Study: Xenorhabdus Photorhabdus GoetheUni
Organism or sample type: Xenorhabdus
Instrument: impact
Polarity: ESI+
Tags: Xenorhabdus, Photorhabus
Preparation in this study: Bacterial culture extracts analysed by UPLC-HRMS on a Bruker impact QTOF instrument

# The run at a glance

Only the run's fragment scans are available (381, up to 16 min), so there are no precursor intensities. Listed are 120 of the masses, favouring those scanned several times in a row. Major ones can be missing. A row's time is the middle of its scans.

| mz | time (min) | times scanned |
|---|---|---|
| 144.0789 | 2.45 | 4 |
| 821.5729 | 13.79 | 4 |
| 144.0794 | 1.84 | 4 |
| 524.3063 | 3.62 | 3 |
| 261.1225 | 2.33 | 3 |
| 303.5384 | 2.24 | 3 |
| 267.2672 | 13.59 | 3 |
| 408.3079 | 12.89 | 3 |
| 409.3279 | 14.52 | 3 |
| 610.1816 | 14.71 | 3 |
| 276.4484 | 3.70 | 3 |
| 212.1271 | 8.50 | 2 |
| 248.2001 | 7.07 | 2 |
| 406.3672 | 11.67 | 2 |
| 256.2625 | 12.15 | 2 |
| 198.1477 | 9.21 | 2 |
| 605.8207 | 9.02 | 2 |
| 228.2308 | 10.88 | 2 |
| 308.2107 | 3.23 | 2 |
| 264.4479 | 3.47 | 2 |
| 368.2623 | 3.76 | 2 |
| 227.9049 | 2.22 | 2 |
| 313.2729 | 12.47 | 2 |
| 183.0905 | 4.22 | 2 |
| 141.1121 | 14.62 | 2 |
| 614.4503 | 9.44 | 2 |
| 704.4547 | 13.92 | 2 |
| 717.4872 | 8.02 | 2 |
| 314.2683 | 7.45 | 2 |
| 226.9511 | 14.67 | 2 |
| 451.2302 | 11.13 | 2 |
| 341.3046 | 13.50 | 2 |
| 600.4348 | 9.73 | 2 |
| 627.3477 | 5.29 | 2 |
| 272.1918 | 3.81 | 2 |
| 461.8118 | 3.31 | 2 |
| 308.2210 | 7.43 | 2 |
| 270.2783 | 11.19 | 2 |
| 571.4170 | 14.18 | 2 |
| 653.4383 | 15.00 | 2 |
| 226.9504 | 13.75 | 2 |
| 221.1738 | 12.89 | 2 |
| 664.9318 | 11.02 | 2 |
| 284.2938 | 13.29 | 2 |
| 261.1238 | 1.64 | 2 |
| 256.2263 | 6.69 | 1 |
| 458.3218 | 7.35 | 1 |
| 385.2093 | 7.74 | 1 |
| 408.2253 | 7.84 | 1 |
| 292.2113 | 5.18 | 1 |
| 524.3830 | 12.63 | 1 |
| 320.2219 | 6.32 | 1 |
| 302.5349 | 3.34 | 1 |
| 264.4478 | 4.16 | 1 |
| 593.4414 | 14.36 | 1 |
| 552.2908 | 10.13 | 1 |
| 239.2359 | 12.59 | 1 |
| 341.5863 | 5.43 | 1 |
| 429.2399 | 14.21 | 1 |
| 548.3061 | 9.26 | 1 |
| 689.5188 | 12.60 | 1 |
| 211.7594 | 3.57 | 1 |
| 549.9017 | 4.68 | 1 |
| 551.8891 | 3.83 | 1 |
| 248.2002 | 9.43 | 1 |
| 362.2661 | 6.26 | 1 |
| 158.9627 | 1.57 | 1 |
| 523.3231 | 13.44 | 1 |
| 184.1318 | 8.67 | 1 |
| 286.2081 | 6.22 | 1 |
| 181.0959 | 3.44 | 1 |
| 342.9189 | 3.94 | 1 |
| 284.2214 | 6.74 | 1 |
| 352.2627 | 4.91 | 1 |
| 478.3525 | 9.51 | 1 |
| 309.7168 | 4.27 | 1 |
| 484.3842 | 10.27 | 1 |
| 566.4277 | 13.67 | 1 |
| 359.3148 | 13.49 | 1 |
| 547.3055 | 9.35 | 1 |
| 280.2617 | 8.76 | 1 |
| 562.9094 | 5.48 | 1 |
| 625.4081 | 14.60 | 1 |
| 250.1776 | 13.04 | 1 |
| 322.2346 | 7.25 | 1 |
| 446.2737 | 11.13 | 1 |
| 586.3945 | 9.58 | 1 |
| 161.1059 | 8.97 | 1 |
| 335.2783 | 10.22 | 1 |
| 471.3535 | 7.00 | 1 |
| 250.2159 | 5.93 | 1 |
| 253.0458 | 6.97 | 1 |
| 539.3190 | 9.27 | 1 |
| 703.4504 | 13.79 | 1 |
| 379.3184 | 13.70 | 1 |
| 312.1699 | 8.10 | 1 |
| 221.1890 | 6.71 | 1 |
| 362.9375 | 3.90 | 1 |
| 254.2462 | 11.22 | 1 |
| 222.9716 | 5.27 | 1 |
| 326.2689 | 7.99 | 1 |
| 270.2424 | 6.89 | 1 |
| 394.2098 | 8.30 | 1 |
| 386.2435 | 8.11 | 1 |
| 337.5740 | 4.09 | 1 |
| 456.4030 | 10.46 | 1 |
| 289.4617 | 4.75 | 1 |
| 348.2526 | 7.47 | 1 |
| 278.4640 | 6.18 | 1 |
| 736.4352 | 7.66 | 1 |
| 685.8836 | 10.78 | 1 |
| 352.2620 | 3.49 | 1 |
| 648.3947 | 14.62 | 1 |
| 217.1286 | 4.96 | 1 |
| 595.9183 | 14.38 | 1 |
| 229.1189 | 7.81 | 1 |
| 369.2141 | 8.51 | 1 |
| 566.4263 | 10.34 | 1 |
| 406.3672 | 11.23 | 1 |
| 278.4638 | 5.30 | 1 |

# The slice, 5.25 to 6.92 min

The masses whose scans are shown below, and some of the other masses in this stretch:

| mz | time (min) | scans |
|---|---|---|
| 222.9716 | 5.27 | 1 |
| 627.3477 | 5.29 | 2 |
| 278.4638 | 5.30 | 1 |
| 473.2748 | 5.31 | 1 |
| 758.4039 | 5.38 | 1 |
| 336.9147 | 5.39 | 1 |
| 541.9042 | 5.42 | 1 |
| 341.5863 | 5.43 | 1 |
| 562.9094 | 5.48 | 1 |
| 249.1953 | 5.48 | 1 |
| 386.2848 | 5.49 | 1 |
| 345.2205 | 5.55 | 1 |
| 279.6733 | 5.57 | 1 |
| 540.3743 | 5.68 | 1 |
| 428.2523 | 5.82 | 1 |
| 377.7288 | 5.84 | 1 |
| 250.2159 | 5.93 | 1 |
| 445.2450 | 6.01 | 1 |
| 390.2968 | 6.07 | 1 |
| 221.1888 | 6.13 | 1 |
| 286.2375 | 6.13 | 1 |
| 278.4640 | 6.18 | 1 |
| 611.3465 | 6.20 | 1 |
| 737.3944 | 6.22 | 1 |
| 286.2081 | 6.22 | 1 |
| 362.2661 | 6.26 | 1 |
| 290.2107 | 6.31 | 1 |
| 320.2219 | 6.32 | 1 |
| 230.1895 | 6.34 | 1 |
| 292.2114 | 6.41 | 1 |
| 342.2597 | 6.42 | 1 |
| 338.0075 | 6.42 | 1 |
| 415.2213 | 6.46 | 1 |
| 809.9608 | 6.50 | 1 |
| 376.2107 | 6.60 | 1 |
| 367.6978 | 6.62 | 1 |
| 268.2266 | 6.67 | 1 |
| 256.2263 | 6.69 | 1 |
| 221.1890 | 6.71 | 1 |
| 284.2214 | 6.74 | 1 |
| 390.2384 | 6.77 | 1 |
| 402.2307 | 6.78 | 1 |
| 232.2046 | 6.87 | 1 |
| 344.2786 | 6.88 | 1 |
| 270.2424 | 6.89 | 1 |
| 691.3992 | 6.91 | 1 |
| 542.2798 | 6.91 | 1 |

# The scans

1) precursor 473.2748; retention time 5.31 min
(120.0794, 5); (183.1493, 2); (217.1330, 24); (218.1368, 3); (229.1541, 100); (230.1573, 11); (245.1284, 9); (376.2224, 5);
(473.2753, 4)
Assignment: C25H37N4O5+; most likely C25H36N4O5 as [M+H]+. No structure assigned. Estimated probability 1.00. Likely class: Polypeptides.
Peak formulas, by exact mass:
- m/z 473.2753 C25H37N4O5+ precursor
- m/z 217.1330 C13H17N2O+
- m/z 120.0794 C8H10N+
Chance of each structure for C25H36N4O5 [M+H]+:
- CCC(C)C(NC(=O)C1CCCN1C(=O)C(Cc1ccccc1)NC(=O)C1CCCN1)C(=O)O (in silico) 0.19
- CC(C)CC(NC(=O)C1CCCN1C(=O)C(Cc1ccccc1)NC(=O)C1CCCN1)C(=O)O (in silico) 0.03
- other 0.78

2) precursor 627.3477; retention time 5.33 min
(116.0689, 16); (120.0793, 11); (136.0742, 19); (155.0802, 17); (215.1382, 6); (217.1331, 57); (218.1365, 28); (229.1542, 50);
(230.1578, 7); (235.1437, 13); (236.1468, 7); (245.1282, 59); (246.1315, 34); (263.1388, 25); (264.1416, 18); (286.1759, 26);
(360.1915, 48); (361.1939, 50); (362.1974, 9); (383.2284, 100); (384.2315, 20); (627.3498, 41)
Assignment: Tentatively Isoleucine, L-prolyl-phenylalanyl-prolylglycyl-prolyl-, CCC(C)C(NC(=O)C1CCCN1C(=O)CNC(=O)C1CCCN1C(=O)C(Cc1ccccc1)NC(=O)C1CCCN1)C(=O)O or a related isomer (C32H46N6O7, [M+H]+). Estimated probability 0.52. Likely class: Polypeptides.
Peak formulas, by exact mass:
- m/z 627.3498 C32H47N6O7+ precursor
- m/z 217.1331 C13H17N2O+
- m/z 215.1382 C10H19N2O3+
- m/z 155.0802 C7H11N2O2+
- m/z 136.0742 C8H10NO+
- m/z 120.0793 C8H10N+
- m/z 116.0689 C5H10NO2+
Chance of each structure for C32H46N6O7 [M+H]+:
- Isoleucine, L-prolyl-phenylalanyl-prolylglycyl-prolyl-, CCC(C)C(NC(=O)C1CCCN1C(=O)CNC(=O)C1CCCN1C(=O)C(Cc1ccccc1)NC(=O)C1CCCN1)C(=O)O 0.35
- other 0.65

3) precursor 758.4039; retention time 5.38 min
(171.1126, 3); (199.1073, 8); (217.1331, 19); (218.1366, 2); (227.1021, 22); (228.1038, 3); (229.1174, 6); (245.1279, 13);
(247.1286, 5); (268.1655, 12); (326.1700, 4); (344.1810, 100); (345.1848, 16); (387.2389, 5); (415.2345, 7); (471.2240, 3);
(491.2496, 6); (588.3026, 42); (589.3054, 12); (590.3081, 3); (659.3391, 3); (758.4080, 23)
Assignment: C37H56N7O10+; most likely C37H55N7O10 as [M+H]+. No structure assigned. Estimated probability 0.88. Likely class: Carboxylic acids and derivatives.
Peak formulas, by exact mass:
- m/z 758.4080 C37H56N7O10+ precursor
- m/z 217.1331 C13H17N2O+
- m/z 199.1073 C9H15N2O3+
Chance of each structure for C37H55N7O10 [M+H]+:
- CC(NC(=O)C(N)C(C)C)C(=O)N1CCCC1C(=O)NC(Cc1ccccc1)C(=O)N1CCCC1C(=O)NC(CCC(=O)O)C(=O)NC(C(=O)O)C(C)C (in silico) 0.22
- other 0.78

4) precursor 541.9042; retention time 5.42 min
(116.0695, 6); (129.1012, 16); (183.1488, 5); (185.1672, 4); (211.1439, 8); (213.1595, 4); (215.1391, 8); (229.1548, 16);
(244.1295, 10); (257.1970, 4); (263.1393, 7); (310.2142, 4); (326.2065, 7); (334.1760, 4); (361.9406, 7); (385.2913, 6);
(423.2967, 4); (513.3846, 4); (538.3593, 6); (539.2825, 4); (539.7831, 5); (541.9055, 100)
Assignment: By mass alone: 116.0695 C5H10NO2+. Formula: undetermined. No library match.

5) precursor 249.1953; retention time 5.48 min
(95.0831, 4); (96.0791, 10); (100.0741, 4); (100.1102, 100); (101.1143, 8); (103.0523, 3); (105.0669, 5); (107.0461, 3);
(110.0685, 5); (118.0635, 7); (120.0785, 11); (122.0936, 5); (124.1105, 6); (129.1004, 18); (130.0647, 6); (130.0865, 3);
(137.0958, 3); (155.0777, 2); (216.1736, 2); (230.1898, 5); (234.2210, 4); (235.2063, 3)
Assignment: Ion formula probably C15H25N2O+. Estimated probability 0.62.
Peak formulas, by exact mass:
- m/z 130.0647 C9H8N+
- m/z 124.1105 C8H14N+
- m/z 122.0936 C8H12N+
- m/z 120.0785 C8H10N+
- m/z 118.0635 C8H8N+
- m/z 100.1102 C6H14N+
- m/z 96.0791 C6H10N+
- m/z 95.0831 C7H11+

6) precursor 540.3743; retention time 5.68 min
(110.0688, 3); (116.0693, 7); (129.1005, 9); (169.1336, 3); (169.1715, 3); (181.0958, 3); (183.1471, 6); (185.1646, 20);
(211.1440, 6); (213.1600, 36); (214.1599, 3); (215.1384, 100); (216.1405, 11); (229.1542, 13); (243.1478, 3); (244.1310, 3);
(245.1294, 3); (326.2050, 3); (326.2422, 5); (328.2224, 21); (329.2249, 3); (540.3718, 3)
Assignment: C27H50N5O6+; most likely C27H49N5O6 as [M+H]+. No structure assigned. Estimated probability 0.92.
Peak formulas, by exact mass:
- m/z 540.3718 C27H50N5O6+ precursor
- m/z 328.2224 C16H30N3O4+
- m/z 326.2422 C17H32N3O3+
- m/z 215.1384 C10H19N2O3+
- m/z 185.1646 C10H21N2O+
- m/z 183.1471 C10H19N2O+
- m/z 116.0693 C5H10NO2+

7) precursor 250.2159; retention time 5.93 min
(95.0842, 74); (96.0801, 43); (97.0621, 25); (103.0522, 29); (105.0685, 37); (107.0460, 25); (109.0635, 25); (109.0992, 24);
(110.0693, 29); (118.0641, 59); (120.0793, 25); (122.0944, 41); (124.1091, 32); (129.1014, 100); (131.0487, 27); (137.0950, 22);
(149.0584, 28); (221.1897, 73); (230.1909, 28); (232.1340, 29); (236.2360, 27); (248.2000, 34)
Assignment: Ion formula probably C16H28NO+. Estimated probability 0.64.
Peak formulas, by exact mass:
- m/z 221.1897 C15H25O+ loss of CH3N
- m/z 137.0950 C9H13O+
- m/z 124.1091 C8H14N+
- m/z 122.0944 C8H12N+
- m/z 120.0793 C8H10N+
- m/z 118.0641 C8H8N+
- m/z 109.0992 C8H13+
- m/z 109.0635 C7H9O+
- m/z 105.0685 C8H9+
- m/z 103.0522 C8H7+
- m/z 97.0621 C6H9O+
- m/z 96.0801 C6H10N+
- m/z 95.0842 C7H11+

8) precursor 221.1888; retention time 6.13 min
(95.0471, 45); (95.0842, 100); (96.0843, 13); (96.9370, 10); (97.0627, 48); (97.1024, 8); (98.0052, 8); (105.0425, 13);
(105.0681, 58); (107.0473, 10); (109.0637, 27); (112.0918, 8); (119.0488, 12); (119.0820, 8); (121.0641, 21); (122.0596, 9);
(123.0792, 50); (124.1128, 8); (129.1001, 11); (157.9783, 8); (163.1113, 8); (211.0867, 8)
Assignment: Ion formula C15H25O+; adduct and structure open. Estimated probability 1.00.
Peak formulas, by exact mass:
- m/z 163.1113 C11H15O+ loss of C4H10
- m/z 123.0792 C8H11O+ loss of C7H14
- m/z 121.0641 C8H9O+
- m/z 109.0637 C7H9O+
- m/z 107.0473 C7H7O+
- m/z 105.0681 C8H9+
- m/z 97.0627 C6H9O+
- m/z 95.0842 C7H11+
- m/z 95.0471 C6H7O+

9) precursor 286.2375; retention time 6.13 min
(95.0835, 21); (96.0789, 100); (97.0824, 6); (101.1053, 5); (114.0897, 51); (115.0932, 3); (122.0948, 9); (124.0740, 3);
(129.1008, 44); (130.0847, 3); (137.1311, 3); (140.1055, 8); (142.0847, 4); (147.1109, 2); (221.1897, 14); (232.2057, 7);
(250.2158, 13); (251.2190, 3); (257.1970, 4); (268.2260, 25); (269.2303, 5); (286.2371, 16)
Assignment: C16H32NO3+; most likely C16H31NO3 as [M+H]+. No structure assigned. Estimated probability 0.85.
Peak formulas, by exact mass:
- m/z 286.2371 C16H32NO3+ precursor
- m/z 268.2260 C16H30NO2+ loss of H2O
- m/z 250.2158 C16H28NO+ loss of 2 H2O
- m/z 232.2057 C16H26N+ loss of 3 H2O
- m/z 221.1897 C15H25O+
- m/z 142.0847 C7H12NO2+
- m/z 140.1055 C8H14NO+
- m/z 122.0948 C8H12N+
- m/z 114.0897 C6H12NO+
- m/z 96.0789 C6H10N+
- m/z 95.0835 C7H11+

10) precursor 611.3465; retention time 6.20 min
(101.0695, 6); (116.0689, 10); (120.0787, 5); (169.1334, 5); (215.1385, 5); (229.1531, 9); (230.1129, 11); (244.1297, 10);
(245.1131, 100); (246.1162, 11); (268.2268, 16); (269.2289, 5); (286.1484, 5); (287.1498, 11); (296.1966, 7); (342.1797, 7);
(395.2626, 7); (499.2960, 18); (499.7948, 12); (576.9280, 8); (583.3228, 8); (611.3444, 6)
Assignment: By mass alone: 116.0689 C5H10NO2+, 101.0695 C4H9N2O+. Formula: undetermined. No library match.

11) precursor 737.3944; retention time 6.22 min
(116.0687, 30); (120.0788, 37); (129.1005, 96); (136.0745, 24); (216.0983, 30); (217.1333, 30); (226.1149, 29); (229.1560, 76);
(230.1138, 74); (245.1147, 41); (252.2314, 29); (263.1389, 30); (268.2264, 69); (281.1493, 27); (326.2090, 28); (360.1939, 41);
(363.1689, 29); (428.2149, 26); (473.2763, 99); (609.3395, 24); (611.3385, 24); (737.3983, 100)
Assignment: By mass alone: 116.0687 C5H10NO2+. Formula: undetermined. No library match.

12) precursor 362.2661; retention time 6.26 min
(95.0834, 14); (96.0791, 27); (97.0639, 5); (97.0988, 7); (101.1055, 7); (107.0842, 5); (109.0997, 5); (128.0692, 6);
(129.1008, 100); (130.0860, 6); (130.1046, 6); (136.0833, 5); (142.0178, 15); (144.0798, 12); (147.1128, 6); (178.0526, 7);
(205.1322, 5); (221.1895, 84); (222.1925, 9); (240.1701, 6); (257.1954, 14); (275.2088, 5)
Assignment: By mass alone: 144.0798 C10H10N+, 101.1055 C5H13N2+, 97.0988 C7H13+. Formula: undetermined. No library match.

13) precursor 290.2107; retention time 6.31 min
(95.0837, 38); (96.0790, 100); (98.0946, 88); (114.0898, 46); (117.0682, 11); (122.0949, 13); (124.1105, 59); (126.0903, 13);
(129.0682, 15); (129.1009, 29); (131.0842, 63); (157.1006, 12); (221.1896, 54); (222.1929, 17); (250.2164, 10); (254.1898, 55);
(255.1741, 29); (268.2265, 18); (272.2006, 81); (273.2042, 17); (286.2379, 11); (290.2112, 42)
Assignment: C18H28NO2+; most likely C18H27NO2 as [M+H]+. No structure assigned. Estimated probability 0.82.
Peak formulas, by exact mass:
- m/z 290.2112 C18H28NO2+ precursor
- m/z 272.2006 C18H26NO+ loss of H2O
- m/z 255.1741 C18H23O+ loss of H2O + NH3
- m/z 254.1898 C18H24N+ loss of 2 H2O
- m/z 221.1896 C15H25O+ loss of C3H3NO
- m/z 157.1006 C12H13+
- m/z 131.0842 C10H11+
- m/z 129.0682 C10H9+
- m/z 126.0903 C7H12NO+
- m/z 124.1105 C8H14N+
- m/z 122.0949 C8H12N+
- m/z 117.0682 C9H9+
- m/z 114.0898 C6H12NO+
- m/z 98.0946 C6H12N+
- m/z 96.0790 C6H10N+
- m/z 95.0837 C7H11+

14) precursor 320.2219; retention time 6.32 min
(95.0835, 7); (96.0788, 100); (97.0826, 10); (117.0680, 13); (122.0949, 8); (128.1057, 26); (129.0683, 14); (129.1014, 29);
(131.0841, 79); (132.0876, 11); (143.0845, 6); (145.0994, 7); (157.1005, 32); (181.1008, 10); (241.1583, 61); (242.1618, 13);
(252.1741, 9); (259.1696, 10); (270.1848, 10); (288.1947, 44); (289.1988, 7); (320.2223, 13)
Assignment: C19H30NO3+; most likely C19H29NO3 as [M+H]+. No structure assigned. Estimated probability 0.76.
Peak formulas, by exact mass:
- m/z 320.2223 C19H30NO3+ precursor
- m/z 288.1947 C18H26NO2+ loss of CH4O
- m/z 270.1848 C18H24NO+
- m/z 259.1696 C17H23O2+ loss of C2H7NO
- m/z 252.1741 C18H22N+
- m/z 241.1583 C17H21O+
- m/z 157.1005 C12H13+
- m/z 145.0994 C11H13+
- m/z 143.0845 C11H11+
- m/z 131.0841 C10H11+
- m/z 129.0683 C10H9+
- m/z 128.1057 C7H14NO+
- m/z 122.0949 C8H12N+
- m/z 117.0680 C9H9+
- m/z 96.0788 C6H10N+
- m/z 95.0835 C7H11+

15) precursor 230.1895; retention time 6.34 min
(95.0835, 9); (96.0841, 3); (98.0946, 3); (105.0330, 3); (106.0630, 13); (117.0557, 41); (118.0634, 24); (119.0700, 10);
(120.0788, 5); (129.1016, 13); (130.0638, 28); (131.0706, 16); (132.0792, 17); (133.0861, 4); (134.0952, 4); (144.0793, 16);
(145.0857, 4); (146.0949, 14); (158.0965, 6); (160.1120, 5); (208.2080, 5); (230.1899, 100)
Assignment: Ion formula C16H24N+; adduct and structure open. Estimated probability 1.00.
Peak formulas, by exact mass:
- m/z 230.1899 C16H24N+ precursor
- m/z 160.1120 C11H14N+ loss of C5H10
- m/z 158.0965 C11H12N+ loss of C5H12
- m/z 146.0949 C10H12N+ loss of C6H12
- m/z 144.0793 C10H10N+ loss of C6H14
- m/z 134.0952 C9H12N+ loss of C7H12
- m/z 132.0792 C9H10N+ loss of C7H14
- m/z 130.0638 C9H8N+
- m/z 120.0788 C8H10N+
- m/z 118.0634 C8H8N+
- m/z 106.0630 C7H8N+
- m/z 98.0946 C6H12N+
- m/z 95.0835 C7H11+

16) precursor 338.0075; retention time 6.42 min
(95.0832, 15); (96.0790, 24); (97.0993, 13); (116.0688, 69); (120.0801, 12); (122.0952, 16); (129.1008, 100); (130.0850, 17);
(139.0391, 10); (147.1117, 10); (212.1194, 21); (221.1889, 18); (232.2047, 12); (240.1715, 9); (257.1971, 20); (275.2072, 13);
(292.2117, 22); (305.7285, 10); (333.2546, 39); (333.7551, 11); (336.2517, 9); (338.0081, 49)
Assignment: By mass alone: 120.0801 C8H10N+, 116.0688 C5H10NO2+, 97.0993 C7H13+. Formula: undetermined. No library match.

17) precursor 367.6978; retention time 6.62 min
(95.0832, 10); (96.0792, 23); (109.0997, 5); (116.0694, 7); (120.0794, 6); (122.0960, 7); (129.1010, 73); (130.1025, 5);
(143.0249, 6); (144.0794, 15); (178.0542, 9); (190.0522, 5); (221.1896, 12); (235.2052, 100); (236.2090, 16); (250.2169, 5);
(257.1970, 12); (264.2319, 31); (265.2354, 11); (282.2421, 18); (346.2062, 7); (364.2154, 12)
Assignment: By mass alone: 122.0960 C8H12N+, 116.0694 C5H10NO2+. Formula: undetermined. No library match.

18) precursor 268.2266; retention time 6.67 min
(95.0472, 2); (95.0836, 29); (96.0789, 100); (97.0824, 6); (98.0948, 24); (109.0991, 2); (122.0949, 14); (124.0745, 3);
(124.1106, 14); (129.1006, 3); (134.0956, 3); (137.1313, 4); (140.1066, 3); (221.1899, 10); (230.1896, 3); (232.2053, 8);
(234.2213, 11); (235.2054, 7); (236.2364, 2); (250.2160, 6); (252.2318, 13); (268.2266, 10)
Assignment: Ion formula C16H30NO2+; adduct and structure open. Estimated probability 1.00.
Peak formulas, by exact mass:
- m/z 268.2266 C16H30NO2+ precursor
- m/z 250.2160 C16H28NO+ loss of H2O
- m/z 232.2053 C16H26N+ loss of 2 H2O
- m/z 221.1899 C15H25O+ loss of CH5NO
- m/z 124.1106 C8H14N+
- m/z 122.0949 C8H12N+
- m/z 98.0948 C6H12N+
- m/z 96.0789 C6H10N+
- m/z 95.0836 C7H11+

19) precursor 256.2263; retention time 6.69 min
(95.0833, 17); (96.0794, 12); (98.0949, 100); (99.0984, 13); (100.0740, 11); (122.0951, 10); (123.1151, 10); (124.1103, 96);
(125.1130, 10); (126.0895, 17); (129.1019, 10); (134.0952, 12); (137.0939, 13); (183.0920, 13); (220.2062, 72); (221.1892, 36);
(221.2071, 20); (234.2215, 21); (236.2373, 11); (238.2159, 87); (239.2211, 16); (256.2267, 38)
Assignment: C15H30NO2+; most likely C15H29NO2 as [M+H]+. No structure assigned. Estimated probability 0.92.
Peak formulas, by exact mass:
- m/z 256.2267 C15H30NO2+ precursor
- m/z 238.2159 C15H28NO+ loss of H2O
- m/z 221.1892 C15H25O+ loss of H2O + NH3
- m/z 220.2062 C15H26N+ loss of 2 H2O
- m/z 137.0939 C9H13O+
- m/z 134.0952 C9H12N+
- m/z 126.0895 C7H12NO+
- m/z 124.1103 C8H14N+
- m/z 123.1151 C9H15+
- m/z 122.0951 C8H12N+
- m/z 100.0740 C5H10NO+
- m/z 98.0949 C6H12N+
- m/z 96.0794 C6H10N+
- m/z 95.0833 C7H11+

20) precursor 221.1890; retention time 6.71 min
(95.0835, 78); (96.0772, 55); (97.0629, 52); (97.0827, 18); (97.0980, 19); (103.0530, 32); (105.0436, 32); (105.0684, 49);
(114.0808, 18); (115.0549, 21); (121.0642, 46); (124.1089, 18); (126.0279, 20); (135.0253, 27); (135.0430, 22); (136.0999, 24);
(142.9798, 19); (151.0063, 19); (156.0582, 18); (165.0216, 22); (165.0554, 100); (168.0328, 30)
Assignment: Ion formula probably C15H25O+. Much of the strong signal is not assigned to this ion.

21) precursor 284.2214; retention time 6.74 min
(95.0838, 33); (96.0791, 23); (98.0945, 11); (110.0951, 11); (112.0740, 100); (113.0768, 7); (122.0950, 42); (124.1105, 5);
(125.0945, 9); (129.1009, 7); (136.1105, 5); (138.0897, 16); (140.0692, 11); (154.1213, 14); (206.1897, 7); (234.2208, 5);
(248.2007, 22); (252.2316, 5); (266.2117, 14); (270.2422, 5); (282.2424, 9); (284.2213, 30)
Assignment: C16H30NO3+; most likely C16H29NO3 as [M+H]+. No structure assigned. Estimated probability 0.72.
Peak formulas, by exact mass:
- m/z 284.2213 C16H30NO3+ precursor
- m/z 266.2117 C16H28NO2+ loss of H2O
- m/z 248.2007 C16H26NO+ loss of 2 H2O
- m/z 206.1897 C14H24N+ loss of C2H6O3
- m/z 154.1213 C9H16NO+
- m/z 140.0692 C7H10NO2+
- m/z 138.0897 C8H12NO+
- m/z 136.1105 C9H14N+
- m/z 125.0945 C8H13O+
- m/z 124.1105 C8H14N+
- m/z 122.0950 C8H12N+
- m/z 112.0740 C6H10NO+
- m/z 110.0951 C7H12N+
- m/z 98.0945 C6H12N+
- m/z 96.0791 C6H10N+
- m/z 95.0838 C7H11+

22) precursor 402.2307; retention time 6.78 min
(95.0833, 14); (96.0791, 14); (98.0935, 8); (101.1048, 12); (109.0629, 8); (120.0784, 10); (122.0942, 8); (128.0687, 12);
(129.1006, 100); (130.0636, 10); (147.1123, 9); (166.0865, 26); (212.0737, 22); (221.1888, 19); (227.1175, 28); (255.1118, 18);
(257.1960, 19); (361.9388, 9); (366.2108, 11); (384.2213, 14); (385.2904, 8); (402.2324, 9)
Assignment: Neutral losses: H2O to 384.2213, 2 H2O to 366.2108. By mass alone: 101.1048 C5H13N2+. Formula: undetermined. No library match.

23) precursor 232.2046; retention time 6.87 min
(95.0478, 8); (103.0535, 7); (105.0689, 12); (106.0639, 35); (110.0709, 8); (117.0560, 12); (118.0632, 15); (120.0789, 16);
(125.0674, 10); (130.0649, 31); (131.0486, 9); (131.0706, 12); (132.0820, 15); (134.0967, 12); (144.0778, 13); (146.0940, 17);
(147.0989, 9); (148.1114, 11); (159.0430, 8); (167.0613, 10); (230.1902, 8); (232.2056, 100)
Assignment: Ion formula probably C16H26N+.

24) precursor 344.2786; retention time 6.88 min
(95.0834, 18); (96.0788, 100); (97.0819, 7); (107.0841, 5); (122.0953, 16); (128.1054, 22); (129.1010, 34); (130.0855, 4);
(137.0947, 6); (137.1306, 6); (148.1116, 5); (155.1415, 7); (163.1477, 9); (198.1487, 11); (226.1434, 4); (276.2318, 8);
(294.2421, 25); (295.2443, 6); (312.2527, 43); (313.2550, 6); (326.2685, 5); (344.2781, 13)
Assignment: Ion formula C19H38NO4+; adduct and structure open. Estimated probability 0.99.
Peak formulas, by exact mass:
- m/z 344.2781 C19H38NO4+ precursor
- m/z 326.2685 C19H36NO3+ loss of H2O
- m/z 312.2527 C18H34NO3+ loss of CH4O
- m/z 294.2421 C18H32NO2+
- m/z 276.2318 C18H30NO+
- m/z 198.1487 C11H20NO2+
- m/z 163.1477 C12H19+
- m/z 155.1415 C10H19O+
- m/z 148.1116 C10H14N+
- m/z 137.1306 C10H17+
- m/z 137.0947 C9H13O+
- m/z 130.0855 C6H12NO2+
- m/z 128.1054 C7H14NO+
- m/z 122.0953 C8H12N+
- m/z 107.0841 C8H11+
- m/z 96.0788 C6H10N+
- m/z 95.0834 C7H11+

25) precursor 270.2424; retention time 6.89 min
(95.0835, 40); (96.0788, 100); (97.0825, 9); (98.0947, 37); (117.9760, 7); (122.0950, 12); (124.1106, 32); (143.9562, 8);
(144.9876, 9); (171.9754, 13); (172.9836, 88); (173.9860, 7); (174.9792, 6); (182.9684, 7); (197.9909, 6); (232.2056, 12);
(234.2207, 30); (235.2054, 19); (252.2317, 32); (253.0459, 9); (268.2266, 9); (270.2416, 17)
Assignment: C16H32NO2+; most likely C16H31NO2 as [M+H]+. No structure assigned. Estimated probability 0.95.
Peak formulas, by exact mass:
- m/z 270.2416 C16H32NO2+ precursor
- m/z 252.2317 C16H30NO+ loss of H2O
- m/z 235.2054 C16H27O+ loss of H2O + NH3
- m/z 234.2207 C16H28N+ loss of 2 H2O
- m/z 124.1106 C8H14N+
- m/z 122.0950 C8H12N+
- m/z 98.0947 C6H12N+
- m/z 96.0788 C6H10N+
- m/z 95.0835 C7H11+

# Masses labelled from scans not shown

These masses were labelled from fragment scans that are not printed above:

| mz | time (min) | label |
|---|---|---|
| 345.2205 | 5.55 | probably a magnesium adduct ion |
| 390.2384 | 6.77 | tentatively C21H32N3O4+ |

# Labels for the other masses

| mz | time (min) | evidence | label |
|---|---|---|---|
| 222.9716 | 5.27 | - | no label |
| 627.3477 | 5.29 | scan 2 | tentatively Isoleucine, L-prolyl-phenylalanyl-prolylglycyl-prolyl- or an isomer, C32H46N6O7 [M+H]+ |
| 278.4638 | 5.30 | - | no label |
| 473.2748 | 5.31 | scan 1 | probably C25H36N4O5 [M+H]+ |
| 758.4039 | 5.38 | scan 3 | probably C37H55N7O10 [M+H]+ |
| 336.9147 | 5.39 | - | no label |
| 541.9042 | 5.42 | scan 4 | no label |
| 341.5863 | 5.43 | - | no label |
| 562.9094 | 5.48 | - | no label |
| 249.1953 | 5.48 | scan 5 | tentatively C15H25N2O+ |
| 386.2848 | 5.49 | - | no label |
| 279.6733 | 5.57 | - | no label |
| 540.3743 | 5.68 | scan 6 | probably C27H49N5O6 [M+H]+ |
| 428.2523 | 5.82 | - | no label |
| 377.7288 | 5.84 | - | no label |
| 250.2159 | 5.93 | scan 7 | tentatively C16H28NO+ |
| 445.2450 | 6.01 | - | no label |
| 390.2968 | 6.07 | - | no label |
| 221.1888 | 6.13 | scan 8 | C15H25O+ |
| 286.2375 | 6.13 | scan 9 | probably C16H31NO3 [M+H]+ |
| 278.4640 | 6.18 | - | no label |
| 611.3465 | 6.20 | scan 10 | no label |
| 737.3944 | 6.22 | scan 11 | no label |
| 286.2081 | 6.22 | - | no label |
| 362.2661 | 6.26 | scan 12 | no label |
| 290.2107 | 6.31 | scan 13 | probably C18H27NO2 [M+H]+ |
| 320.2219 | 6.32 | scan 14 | probably C19H29NO3 [M+H]+ |
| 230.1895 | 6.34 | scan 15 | C16H24N+ |
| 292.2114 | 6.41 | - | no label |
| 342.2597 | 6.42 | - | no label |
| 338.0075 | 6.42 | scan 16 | no label |
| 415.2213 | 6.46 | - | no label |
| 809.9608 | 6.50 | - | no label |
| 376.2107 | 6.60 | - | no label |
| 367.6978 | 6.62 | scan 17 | no label |
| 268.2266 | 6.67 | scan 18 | C16H30NO2+ |
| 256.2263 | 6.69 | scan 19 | probably C15H29NO2 [M+H]+ |
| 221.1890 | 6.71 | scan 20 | tentatively C15H25O+ (the spectrum may be mixed) |
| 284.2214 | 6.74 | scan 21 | probably C16H29NO3 [M+H]+ |
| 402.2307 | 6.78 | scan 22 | no label |
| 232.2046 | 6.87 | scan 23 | tentatively C16H26N+ |
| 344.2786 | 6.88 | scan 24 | C19H38NO4+ |
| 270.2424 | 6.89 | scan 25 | probably C16H31NO2 [M+H]+ |
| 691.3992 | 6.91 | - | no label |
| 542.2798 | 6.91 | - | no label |